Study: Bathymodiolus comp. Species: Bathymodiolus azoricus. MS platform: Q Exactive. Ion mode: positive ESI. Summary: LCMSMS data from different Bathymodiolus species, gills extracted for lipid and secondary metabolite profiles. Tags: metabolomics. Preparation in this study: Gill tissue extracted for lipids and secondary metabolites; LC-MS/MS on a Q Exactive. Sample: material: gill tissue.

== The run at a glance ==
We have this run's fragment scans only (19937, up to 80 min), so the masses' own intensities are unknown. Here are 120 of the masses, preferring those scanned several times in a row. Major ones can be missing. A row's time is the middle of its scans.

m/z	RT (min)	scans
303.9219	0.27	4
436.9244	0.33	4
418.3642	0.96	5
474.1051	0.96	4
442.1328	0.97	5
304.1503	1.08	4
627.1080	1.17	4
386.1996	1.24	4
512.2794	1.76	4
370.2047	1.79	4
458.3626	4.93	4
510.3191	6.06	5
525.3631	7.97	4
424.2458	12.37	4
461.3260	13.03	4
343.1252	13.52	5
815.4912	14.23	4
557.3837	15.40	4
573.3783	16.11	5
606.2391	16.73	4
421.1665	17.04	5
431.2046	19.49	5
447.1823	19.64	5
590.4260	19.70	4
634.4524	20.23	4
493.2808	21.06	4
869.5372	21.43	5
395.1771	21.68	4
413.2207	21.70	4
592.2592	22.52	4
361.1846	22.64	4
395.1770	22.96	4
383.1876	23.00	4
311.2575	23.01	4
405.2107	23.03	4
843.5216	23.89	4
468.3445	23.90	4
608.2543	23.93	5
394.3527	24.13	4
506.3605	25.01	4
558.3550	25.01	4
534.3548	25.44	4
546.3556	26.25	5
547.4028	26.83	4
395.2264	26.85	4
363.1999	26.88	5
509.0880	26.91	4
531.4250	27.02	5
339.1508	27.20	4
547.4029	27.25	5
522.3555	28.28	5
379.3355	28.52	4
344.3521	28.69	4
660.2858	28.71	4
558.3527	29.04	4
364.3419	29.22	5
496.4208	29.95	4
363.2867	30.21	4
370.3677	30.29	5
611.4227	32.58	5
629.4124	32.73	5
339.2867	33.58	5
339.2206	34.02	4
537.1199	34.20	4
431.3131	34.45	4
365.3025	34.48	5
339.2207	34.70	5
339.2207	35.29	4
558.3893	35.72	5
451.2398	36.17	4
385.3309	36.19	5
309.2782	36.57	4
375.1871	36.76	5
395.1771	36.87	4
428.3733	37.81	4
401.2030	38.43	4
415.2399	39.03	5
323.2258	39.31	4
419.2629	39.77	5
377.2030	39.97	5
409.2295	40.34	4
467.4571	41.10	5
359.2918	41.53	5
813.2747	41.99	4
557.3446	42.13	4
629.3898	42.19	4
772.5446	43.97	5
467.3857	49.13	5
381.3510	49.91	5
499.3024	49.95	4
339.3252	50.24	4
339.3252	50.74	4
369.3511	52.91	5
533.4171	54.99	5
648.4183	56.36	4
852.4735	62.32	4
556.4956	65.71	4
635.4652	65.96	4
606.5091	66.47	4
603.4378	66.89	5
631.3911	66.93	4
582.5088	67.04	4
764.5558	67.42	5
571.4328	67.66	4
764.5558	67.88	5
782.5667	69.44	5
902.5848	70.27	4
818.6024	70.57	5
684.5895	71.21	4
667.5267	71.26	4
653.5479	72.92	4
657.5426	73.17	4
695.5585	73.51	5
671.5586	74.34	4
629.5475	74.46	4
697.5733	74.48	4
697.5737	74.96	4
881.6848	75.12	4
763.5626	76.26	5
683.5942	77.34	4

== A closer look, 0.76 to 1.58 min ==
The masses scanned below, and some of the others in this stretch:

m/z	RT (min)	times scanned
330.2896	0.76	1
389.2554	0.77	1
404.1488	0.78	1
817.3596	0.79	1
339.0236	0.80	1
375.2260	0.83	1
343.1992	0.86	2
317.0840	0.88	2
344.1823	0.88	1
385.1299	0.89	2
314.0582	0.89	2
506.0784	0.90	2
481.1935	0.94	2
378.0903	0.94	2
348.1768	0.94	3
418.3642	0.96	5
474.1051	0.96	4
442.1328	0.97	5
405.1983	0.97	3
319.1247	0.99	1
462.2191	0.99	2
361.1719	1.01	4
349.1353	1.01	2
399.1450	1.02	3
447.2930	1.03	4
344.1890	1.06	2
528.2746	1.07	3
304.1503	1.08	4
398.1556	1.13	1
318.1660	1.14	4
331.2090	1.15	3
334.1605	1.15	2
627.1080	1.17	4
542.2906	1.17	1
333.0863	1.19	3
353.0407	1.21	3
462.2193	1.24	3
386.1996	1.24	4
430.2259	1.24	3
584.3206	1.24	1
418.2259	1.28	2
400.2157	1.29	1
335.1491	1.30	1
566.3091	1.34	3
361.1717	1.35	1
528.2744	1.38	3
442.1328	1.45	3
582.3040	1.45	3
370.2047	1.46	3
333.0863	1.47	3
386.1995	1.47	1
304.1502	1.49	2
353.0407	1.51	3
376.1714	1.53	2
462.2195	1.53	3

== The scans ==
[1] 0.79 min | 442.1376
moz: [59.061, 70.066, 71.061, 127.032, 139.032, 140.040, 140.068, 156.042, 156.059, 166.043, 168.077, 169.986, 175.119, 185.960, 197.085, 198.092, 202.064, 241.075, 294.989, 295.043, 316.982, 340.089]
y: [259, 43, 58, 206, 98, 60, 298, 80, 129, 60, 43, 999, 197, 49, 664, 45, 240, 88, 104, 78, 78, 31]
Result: Low-mass fragments fit 71.061 C3H7N2+, 59.061 C2H7N2+.

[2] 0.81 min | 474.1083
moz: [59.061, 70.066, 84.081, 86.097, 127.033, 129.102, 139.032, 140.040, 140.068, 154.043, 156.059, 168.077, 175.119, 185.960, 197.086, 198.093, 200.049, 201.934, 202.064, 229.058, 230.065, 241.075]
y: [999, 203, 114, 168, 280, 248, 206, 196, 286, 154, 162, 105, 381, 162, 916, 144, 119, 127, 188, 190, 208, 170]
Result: Low-mass fragments fit 168.077 C7H10N3O2+, 129.102 C6H13N2O+, 86.097 C5H12N+, 84.081 C5H10N+, 70.066 C4H8N+.

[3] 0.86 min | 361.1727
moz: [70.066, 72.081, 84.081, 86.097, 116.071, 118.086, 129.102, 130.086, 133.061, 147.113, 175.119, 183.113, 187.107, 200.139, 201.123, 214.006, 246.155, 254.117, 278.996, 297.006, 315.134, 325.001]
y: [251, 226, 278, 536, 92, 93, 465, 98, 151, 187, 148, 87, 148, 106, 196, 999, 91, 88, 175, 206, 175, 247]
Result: Ion C14H25N4O7+, likely [M+H]+ of C14H24N4O7; structure open. This scan alone may not settle the call.
Fragment ions:
70.066 = C4H8N+
72.081 = C4H10N+
84.081 = C5H10N+
86.097 = C5H12N+
116.071 = C5H10NO2+
118.086 = C5H12NO2+
129.102 = C6H13N2O+
130.086 = C6H12NO2+
133.061 = C4H9N2O3+
147.113 = C6H15N2O2+
175.119 = C6H15N4O2+
183.113 = C9H15N2O2+
187.107 = C8H15N2O3+
200.139 = C9H18N3O2+
201.123 = C9H17N2O3+

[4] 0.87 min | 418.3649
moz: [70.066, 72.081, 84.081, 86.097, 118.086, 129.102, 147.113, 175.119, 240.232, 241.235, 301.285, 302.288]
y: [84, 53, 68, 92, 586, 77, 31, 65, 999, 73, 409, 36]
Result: Low-mass fragments fit 129.102 C6H13N2O+, 118.086 C5H12NO2+, 86.097 C5H12N+, 84.081 C5H10N+, 72.081 C4H10N+, 70.066 C4H8N+.

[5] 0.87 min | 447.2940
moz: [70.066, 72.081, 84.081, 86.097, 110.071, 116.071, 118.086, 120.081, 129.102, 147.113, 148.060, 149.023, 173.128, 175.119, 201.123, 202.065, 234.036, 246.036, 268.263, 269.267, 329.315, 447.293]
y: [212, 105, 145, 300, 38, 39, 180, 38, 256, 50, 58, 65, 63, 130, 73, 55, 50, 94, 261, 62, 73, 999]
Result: Low-mass fragments fit 147.113 C6H15N2O2+, 129.102 C6H13N2O+, 120.081 C8H10N+, 118.086 C5H12NO2+, 116.071 C5H10NO2+, 110.071 C5H8N3+, 86.097 C5H12N+, 84.081 C5H10N+, 72.081 C4H10N+, 70.066 C4H8N+.

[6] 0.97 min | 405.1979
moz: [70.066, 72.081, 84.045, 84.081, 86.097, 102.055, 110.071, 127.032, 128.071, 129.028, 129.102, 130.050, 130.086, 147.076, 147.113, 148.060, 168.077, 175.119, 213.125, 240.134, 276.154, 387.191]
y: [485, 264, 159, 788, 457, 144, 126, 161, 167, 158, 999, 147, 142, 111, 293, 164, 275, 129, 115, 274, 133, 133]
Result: Ion C16H29N4O8+, likely [M+H]+ of C16H28N4O8; structure open.
Fragment ions:
70.066 = C4H8N+
72.081 = C4H10N+
84.045 = C4H6NO+
84.081 = C5H10N+
86.097 = C5H12N+
102.055 = C4H8NO2+
110.071 = C5H8N3+
128.071 = C6H10NO2+
129.102 = C6H13N2O+
130.050 = C5H8NO3+
130.086 = C6H12NO2+
147.076 = C5H11N2O3+
147.113 = C6H15N2O2+
148.060 = C5H10NO4+
168.077 = C7H10N3O2+
175.119 = C6H15N4O2+
213.125 = C10H17N2O3+
240.134 = C11H18N3O3+

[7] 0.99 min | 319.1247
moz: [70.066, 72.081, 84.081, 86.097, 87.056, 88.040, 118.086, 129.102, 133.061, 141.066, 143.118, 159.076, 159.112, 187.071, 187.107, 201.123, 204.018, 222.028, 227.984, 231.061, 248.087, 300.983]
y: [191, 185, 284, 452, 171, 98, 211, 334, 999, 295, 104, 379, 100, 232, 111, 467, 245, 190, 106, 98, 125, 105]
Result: Ion formula probably C11H19N4O7+.
Chance of each structure for C11H18N4O7 [M+H]+:
12% Ala-Asp-Asn, CC(N)C(=O)NC(CC(=O)O)C(=O)NC(CC(N)=O)C(=O)O
7% Gly-Glu-Asn, NCC(=O)NC(CCC(=O)O)C(=O)NC(CC(N)=O)C(=O)O
81% other
Fragment ions:
70.066 = C4H8N+
72.081 = C4H10N+
84.081 = C5H10N+
86.097 = C5H12N+
87.056 = C3H7N2O+
88.040 = C3H6NO2+
118.086 = C5H12NO2+
129.102 = C6H13N2O+
133.061 = C4H9N2O3+
141.066 = C6H9N2O2+
143.118 = C7H15N2O+
159.076 = C6H11N2O3+
187.071 = C7H11N2O4+
187.107 = C8H15N2O3+
201.123 = C9H17N2O3+
222.028 = C9H6N2O5+•
231.061 = C8H11N2O6+ (loss of C3H8N2O)

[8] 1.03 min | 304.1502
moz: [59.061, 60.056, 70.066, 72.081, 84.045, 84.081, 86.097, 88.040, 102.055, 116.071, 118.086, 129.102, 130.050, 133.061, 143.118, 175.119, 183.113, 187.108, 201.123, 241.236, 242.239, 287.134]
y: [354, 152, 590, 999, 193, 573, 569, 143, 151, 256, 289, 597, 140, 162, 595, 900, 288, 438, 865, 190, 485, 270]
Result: Ion C12H22N3O6+, likely [M+H]+ of C12H21N3O6; structure open.
Fragment ions:
59.061 = C2H7N2+
70.066 = C4H8N+
72.081 = C4H10N+
84.045 = C4H6NO+
84.081 = C5H10N+
86.097 = C5H12N+
88.040 = C3H6NO2+
102.055 = C4H8NO2+
116.071 = C5H10NO2+
118.086 = C5H12NO2+
129.102 = C6H13N2O+
130.050 = C5H8NO3+
133.061 = C4H9N2O3+
143.118 = C7H15N2O+
183.113 = C9H15N2O2+
187.108 = C8H15N2O3+
201.123 = C9H17N2O3+

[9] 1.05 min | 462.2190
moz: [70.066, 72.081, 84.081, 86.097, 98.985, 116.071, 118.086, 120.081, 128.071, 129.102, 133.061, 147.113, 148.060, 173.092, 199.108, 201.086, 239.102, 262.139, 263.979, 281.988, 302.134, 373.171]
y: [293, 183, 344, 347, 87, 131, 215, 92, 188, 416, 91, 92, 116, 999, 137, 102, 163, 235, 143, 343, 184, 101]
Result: Ion C18H32N5O9+, likely [M+H]+ of C18H31N5O9; structure open.
Fragment ions:
70.066 = C4H8N+
72.081 = C4H10N+
84.081 = C5H10N+
86.097 = C5H12N+
116.071 = C5H10NO2+
118.086 = C5H12NO2+
120.081 = C8H10N+
128.071 = C6H10NO2+
129.102 = C6H13N2O+
133.061 = C4H9N2O3+
147.113 = C6H15N2O2+
148.060 = C5H10NO4+
173.092 = C7H13N2O3+
199.108 = C9H15N2O3+
201.086 = C6H11N5O3+•

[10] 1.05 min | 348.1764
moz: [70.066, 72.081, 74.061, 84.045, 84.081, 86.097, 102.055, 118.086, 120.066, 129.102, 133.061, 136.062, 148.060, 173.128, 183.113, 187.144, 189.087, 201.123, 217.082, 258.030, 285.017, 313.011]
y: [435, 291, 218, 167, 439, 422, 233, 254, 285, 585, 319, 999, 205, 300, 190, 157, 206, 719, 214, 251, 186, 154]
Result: Ion C14H26N3O7+, likely [M+H]+ of C14H25N3O7; structure open. Class: Polypeptides.
Fragment ions:
70.066 = C4H8N+
72.081 = C4H10N+
74.061 = C3H8NO+
84.045 = C4H6NO+
84.081 = C5H10N+
86.097 = C5H12N+
102.055 = C4H8NO2+
118.086 = C5H12NO2+
120.066 = C4H10NO3+
129.102 = C6H13N2O+
133.061 = C4H9N2O3+
136.062 = C4H10NO4+
148.060 = C5H10NO4+
173.128 = C8H17N2O2+
183.113 = C9H15N2O2+
187.144 = C9H19N2O2+
189.087 = C7H13N2O4+
201.123 = C9H17N2O3+
217.082 = C8H13N2O5+

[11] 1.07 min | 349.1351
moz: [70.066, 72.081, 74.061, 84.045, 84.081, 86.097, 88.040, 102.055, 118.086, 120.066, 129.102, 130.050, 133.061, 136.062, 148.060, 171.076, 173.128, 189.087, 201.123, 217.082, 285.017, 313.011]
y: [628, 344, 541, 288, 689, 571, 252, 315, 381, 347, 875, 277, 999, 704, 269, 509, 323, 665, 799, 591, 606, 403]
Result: Ion C12H21N4O8+, likely [M+H]+ of C12H20N4O8; structure open. Class: Polypeptides.
Fragment ions:
70.066 = C4H8N+
72.081 = C4H10N+
74.061 = C3H8NO+
84.045 = C4H6NO+
84.081 = C5H10N+
86.097 = C5H12N+
88.040 = C3H6NO2+
102.055 = C4H8NO2+
118.086 = C5H12NO2+
120.066 = C4H10NO3+
129.102 = C6H13N2O+
130.050 = C5H8NO3+
133.061 = C4H9N2O3+
136.062 = C4H10NO4+
148.060 = C5H10NO4+
171.076 = C7H11N2O3+
173.128 = C8H17N2O2+
189.087 = C7H13N2O4+
201.123 = C9H17N2O3+
217.082 = C8H13N2O5+

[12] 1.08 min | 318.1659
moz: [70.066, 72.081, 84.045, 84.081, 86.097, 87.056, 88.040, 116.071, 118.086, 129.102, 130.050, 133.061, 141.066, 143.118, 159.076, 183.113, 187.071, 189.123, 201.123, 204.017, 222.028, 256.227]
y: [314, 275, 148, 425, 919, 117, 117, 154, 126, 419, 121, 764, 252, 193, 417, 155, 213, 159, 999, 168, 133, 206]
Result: Ion C13H24N3O6+, likely [M+H]+ of C13H23N3O6; structure open.
Fragment ions:
70.066 = C4H8N+
72.081 = C4H10N+
84.045 = C4H6NO+
84.081 = C5H10N+
86.097 = C5H12N+
87.056 = C3H7N2O+
88.040 = C3H6NO2+
116.071 = C5H10NO2+
118.086 = C5H12NO2+
129.102 = C6H13N2O+
130.050 = C5H8NO3+
133.061 = C4H9N2O3+
141.066 = C6H9N2O2+
143.118 = C7H15N2O+
159.076 = C6H11N2O3+
183.113 = C9H15N2O2+
187.071 = C7H11N2O4+
189.123 = C8H17N2O3+
201.123 = C9H17N2O3+

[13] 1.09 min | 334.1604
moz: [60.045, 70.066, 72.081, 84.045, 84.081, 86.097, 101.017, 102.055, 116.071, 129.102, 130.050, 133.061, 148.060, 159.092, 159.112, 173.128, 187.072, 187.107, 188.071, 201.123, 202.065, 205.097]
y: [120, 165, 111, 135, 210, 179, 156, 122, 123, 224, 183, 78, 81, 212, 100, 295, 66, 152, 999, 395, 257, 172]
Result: Ion C13H24N3O7+, likely [M+H]+ of C13H23N3O7; structure open. Class: Polypeptides.
Fragment ions:
60.045 = C2H6NO+
70.066 = C4H8N+
72.081 = C4H10N+
84.045 = C4H6NO+
84.081 = C5H10N+
86.097 = C5H12N+
102.055 = C4H8NO2+
116.071 = C5H10NO2+
129.102 = C6H13N2O+
130.050 = C5H8NO3+
133.061 = C4H9N2O3+
148.060 = C5H10NO4+
159.092 = C10H11N2+
173.128 = C8H17N2O2+
187.072 = C7H11N2O4+
187.107 = C8H15N2O3+
188.071 = C11H10NO2+
201.123 = C9H17N2O3+
205.097 = C11H13N2O2+

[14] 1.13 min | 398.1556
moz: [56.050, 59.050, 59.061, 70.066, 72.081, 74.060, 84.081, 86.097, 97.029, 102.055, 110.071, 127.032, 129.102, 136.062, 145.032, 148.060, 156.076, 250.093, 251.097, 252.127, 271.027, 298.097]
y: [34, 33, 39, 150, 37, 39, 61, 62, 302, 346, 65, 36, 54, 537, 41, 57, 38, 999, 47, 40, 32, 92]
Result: Low-mass fragments fit 110.071 C5H8N3+, 102.055 C4H8NO2+, 97.029 C5H5O2+, 86.097 C5H12N+, 84.081 C5H10N+, 70.066 C4H8N+.

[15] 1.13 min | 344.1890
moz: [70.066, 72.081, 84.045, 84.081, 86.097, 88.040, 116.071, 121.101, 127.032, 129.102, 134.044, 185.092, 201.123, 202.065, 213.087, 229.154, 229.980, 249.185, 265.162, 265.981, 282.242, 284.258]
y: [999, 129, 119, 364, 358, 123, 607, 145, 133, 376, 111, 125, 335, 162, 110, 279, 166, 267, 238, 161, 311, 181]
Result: Ion formula probably C17H30NO4S+. The call may need more than this one scan.
Fragment ions:
70.066 = C4H8N+
72.081 = C4H10N+
84.045 = C4H6NO+
84.081 = C5H10N+
86.097 = C5H12N+
88.040 = C3H6NO2+
116.071 = C5H10NO2+
121.101 = C9H13+
134.044 = C4H8NO4+
249.185 = C16H25O2+ (loss of CH5NO2S)

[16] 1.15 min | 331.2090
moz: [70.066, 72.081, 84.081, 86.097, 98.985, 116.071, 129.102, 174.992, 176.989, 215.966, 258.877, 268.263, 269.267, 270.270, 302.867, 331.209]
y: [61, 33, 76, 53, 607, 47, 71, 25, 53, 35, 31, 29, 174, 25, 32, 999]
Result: Low-mass fragments fit 129.102 C6H13N2O+, 116.071 C5H10NO2+, 86.097 C5H12N+, 84.081 C5H10N+, 72.081 C4H10N+, 70.066 C4H8N+.

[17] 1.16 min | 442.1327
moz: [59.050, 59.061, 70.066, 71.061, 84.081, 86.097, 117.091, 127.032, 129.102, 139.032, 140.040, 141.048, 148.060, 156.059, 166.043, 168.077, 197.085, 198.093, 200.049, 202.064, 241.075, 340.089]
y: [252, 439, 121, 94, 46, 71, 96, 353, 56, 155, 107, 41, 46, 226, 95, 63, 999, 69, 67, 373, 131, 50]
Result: Ion formula C16H24N7O4S2+; adduct and structure open. This ion alone may not settle the call.
Fragment ions:
59.050 = C3H7O+
59.061 = C2H7N2+
70.066 = C4H8N+
71.061 = C3H7N2+
84.081 = C5H10N+
86.097 = C5H12N+
117.091 = C6H13O2+
127.032 = C5H7N2S+
129.102 = C6H13N2O+
139.032 = C6H7N2S+
140.040 = C6H8N2S+•
141.048 = C6H9N2S+
148.060 = C5H10NO4+
156.059 = C6H10N3S+
166.043 = C7H8N3S+
168.077 = C7H10N3O2+
200.049 = C7H10N3O2S+
202.064 = C7H12N3O2S+

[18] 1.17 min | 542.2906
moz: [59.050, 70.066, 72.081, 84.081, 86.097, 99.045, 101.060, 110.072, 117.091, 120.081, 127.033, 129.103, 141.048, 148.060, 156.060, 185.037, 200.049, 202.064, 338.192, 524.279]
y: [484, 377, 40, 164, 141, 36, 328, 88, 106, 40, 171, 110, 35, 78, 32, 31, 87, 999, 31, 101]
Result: Low-mass fragments fit 129.103 C6H13N2O+, 117.091 C6H13O2+, 110.072 C5H8N3+, 101.060 C5H9O2+, 86.097 C5H12N+, 84.081 C5H10N+, 70.066 C4H8N+, 59.050 C3H7O+.

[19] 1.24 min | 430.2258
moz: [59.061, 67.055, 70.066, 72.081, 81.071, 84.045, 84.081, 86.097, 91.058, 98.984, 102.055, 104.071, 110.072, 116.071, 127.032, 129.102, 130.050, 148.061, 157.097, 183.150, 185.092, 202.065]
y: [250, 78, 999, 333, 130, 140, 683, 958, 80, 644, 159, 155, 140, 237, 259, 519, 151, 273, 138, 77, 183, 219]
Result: Low-mass fragments fit 157.097 C7H13N2O2+, 130.050 C5H8NO3+, 129.102 C6H13N2O+, 116.071 C5H10NO2+, 110.072 C5H8N3+, 104.071 C4H10NO2+, 102.055 C4H8NO2+, 86.097 C5H12N+, 84.081 C5H10N+, 84.045 C4H6NO+, 81.071 C6H9+, 72.081 C4H10N+, 70.066 C4H8N+, 67.055 C5H7+, 59.061 C2H7N2+.

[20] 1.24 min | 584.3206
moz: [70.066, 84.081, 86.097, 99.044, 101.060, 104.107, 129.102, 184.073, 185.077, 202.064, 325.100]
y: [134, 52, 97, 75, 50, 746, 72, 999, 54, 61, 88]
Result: Low-mass fragments fit 104.107 C5H14NO+, 99.044 C5H7O2+, 86.097 C5H12N+, 84.081 C5H10N+, 70.066 C4H8N+.

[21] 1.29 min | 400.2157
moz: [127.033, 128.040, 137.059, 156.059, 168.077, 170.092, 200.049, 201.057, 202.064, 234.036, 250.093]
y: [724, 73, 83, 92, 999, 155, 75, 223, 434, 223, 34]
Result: Low-mass fragments fit 170.092 C7H12N3O2+, 168.077 C7H10N3O2+.

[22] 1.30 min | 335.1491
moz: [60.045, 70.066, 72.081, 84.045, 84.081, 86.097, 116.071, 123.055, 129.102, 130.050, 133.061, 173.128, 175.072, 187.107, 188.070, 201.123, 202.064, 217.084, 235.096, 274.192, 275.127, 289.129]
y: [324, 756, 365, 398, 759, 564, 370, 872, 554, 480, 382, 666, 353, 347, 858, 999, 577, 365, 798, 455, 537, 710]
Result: Low-mass fragments fit 130.050 C5H8NO3+, 129.102 C6H13N2O+, 123.055 C6H7N2O+, 116.071 C5H10NO2+, 86.097 C5H12N+, 84.081 C5H10N+, 84.045 C4H6NO+, 72.081 C4H10N+, 70.066 C4H8N+.

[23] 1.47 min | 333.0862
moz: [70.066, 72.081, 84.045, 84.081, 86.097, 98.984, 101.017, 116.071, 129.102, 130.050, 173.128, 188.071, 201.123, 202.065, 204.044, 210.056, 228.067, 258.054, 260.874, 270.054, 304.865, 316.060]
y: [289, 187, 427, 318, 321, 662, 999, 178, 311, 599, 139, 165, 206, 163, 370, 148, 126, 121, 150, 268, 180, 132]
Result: Neutral losses: NH3 to 316.060, C2H5NO2 to 258.054, C5H7NO3 to 204.044. Low-mass fragments fit 130.050 C5H8NO3+, 116.071 C5H10NO2+, 86.097 C5H12N+, 84.081 C5H10N+, 84.045 C4H6NO+, 72.081 C4H10N+, 70.066 C4H8N+.

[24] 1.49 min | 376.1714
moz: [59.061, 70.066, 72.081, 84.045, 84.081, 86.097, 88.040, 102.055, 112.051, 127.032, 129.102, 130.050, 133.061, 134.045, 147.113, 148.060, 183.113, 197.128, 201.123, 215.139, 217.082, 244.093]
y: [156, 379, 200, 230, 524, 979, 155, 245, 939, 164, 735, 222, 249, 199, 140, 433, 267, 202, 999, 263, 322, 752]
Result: Ion C15H26N3O8+, likely [M+H]+ of C15H25N3O8; structure open.
Fragment ions:
59.061 = C2H7N2+
70.066 = C4H8N+
72.081 = C4H10N+
84.045 = C4H6NO+
84.081 = C5H10N+
86.097 = C5H12N+
88.040 = C3H6NO2+
102.055 = C4H8NO2+
112.051 = C4H6N3O+
129.102 = C6H13N2O+
130.050 = C5H8NO3+
133.061 = C4H9N2O3+
134.045 = C4H8NO4+
147.113 = C6H15N2O2+
148.060 = C5H10NO4+
183.113 = C9H15N2O2+
197.128 = C10H17N2O2+
201.123 = C9H17N2O3+
215.139 = C10H19N2O3+
217.082 = C8H13N2O5+
244.093 = C9H14N3O5+

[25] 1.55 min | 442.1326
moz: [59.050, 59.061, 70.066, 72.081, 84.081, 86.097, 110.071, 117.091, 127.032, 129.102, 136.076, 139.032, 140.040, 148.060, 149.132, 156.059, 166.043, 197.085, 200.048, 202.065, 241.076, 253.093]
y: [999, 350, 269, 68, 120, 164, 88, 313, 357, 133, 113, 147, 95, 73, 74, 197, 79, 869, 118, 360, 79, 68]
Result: Ion formula C16H24N7O4S2+; adduct and structure open. This ion alone may not settle the call.
Fragment ions:
59.050 = C3H7O+
59.061 = C2H7N2+
70.066 = C4H8N+
72.081 = C4H10N+
84.081 = C5H10N+
86.097 = C5H12N+
110.071 = C5H8N3+
117.091 = C6H13O2+
127.032 = C5H7N2S+
129.102 = C6H13N2O+
136.076 = C8H10NO+
139.032 = C6H7N2S+
148.060 = C5H10NO4+
149.132 = C11H17+
156.059 = C6H10N3S+
166.043 = C7H8N3S+
200.048 = C7H10N3O2S+
202.065 = C7H12N3O2S+
241.076 = C9H13N4O2S+
253.093 = C10H21O3S2+

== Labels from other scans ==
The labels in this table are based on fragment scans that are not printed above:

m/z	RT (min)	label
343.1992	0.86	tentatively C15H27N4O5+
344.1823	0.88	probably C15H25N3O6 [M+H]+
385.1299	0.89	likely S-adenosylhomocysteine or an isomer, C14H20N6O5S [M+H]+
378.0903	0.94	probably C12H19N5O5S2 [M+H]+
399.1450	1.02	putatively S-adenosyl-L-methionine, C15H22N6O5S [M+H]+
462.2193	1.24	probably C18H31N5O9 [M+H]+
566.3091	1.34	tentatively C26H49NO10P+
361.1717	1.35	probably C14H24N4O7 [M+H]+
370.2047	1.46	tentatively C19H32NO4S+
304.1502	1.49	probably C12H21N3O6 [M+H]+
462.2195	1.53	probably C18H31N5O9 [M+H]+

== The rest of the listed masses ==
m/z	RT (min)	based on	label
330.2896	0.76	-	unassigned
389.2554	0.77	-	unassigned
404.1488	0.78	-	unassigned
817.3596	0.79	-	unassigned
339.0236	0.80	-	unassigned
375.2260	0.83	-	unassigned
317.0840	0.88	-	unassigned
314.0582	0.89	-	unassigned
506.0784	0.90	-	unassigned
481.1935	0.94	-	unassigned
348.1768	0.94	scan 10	probably C14H25N3O7 [M+H]+
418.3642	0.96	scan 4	unassigned
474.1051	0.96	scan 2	unassigned
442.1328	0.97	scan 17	probably C16H24N7O4S2+
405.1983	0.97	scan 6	probably C16H28N4O8 [M+H]+
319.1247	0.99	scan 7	tentatively C11H19N4O7+
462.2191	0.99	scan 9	probably C18H31N5O9 [M+H]+
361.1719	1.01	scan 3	probably C14H24N4O7 [M+H]+
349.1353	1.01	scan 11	probably C12H20N4O8 [M+H]+
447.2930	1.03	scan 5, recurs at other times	unassigned (perhaps background, or a peak's tail)
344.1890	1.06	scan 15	tentatively C17H30NO4S+
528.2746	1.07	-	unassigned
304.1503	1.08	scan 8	probably C12H21N3O6 [M+H]+
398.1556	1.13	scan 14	unassigned
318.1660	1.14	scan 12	probably C13H23N3O6 [M+H]+
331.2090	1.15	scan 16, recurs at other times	unassigned (perhaps background, or a peak's tail)
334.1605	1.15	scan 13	probably C13H23N3O7 [M+H]+
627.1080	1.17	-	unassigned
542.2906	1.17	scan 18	unassigned
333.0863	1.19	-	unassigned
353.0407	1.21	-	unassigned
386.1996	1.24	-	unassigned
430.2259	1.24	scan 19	unassigned
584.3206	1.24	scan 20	unassigned
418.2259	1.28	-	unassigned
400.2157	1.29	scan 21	unassigned
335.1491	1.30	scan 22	unassigned
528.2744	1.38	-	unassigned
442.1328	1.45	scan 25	probably C16H24N7O4S2+
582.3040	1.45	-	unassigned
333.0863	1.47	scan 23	unassigned
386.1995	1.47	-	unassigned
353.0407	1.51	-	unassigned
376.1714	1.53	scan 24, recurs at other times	probably C15H25N3O8 [M+H]+ (perhaps background, or a peak's tail)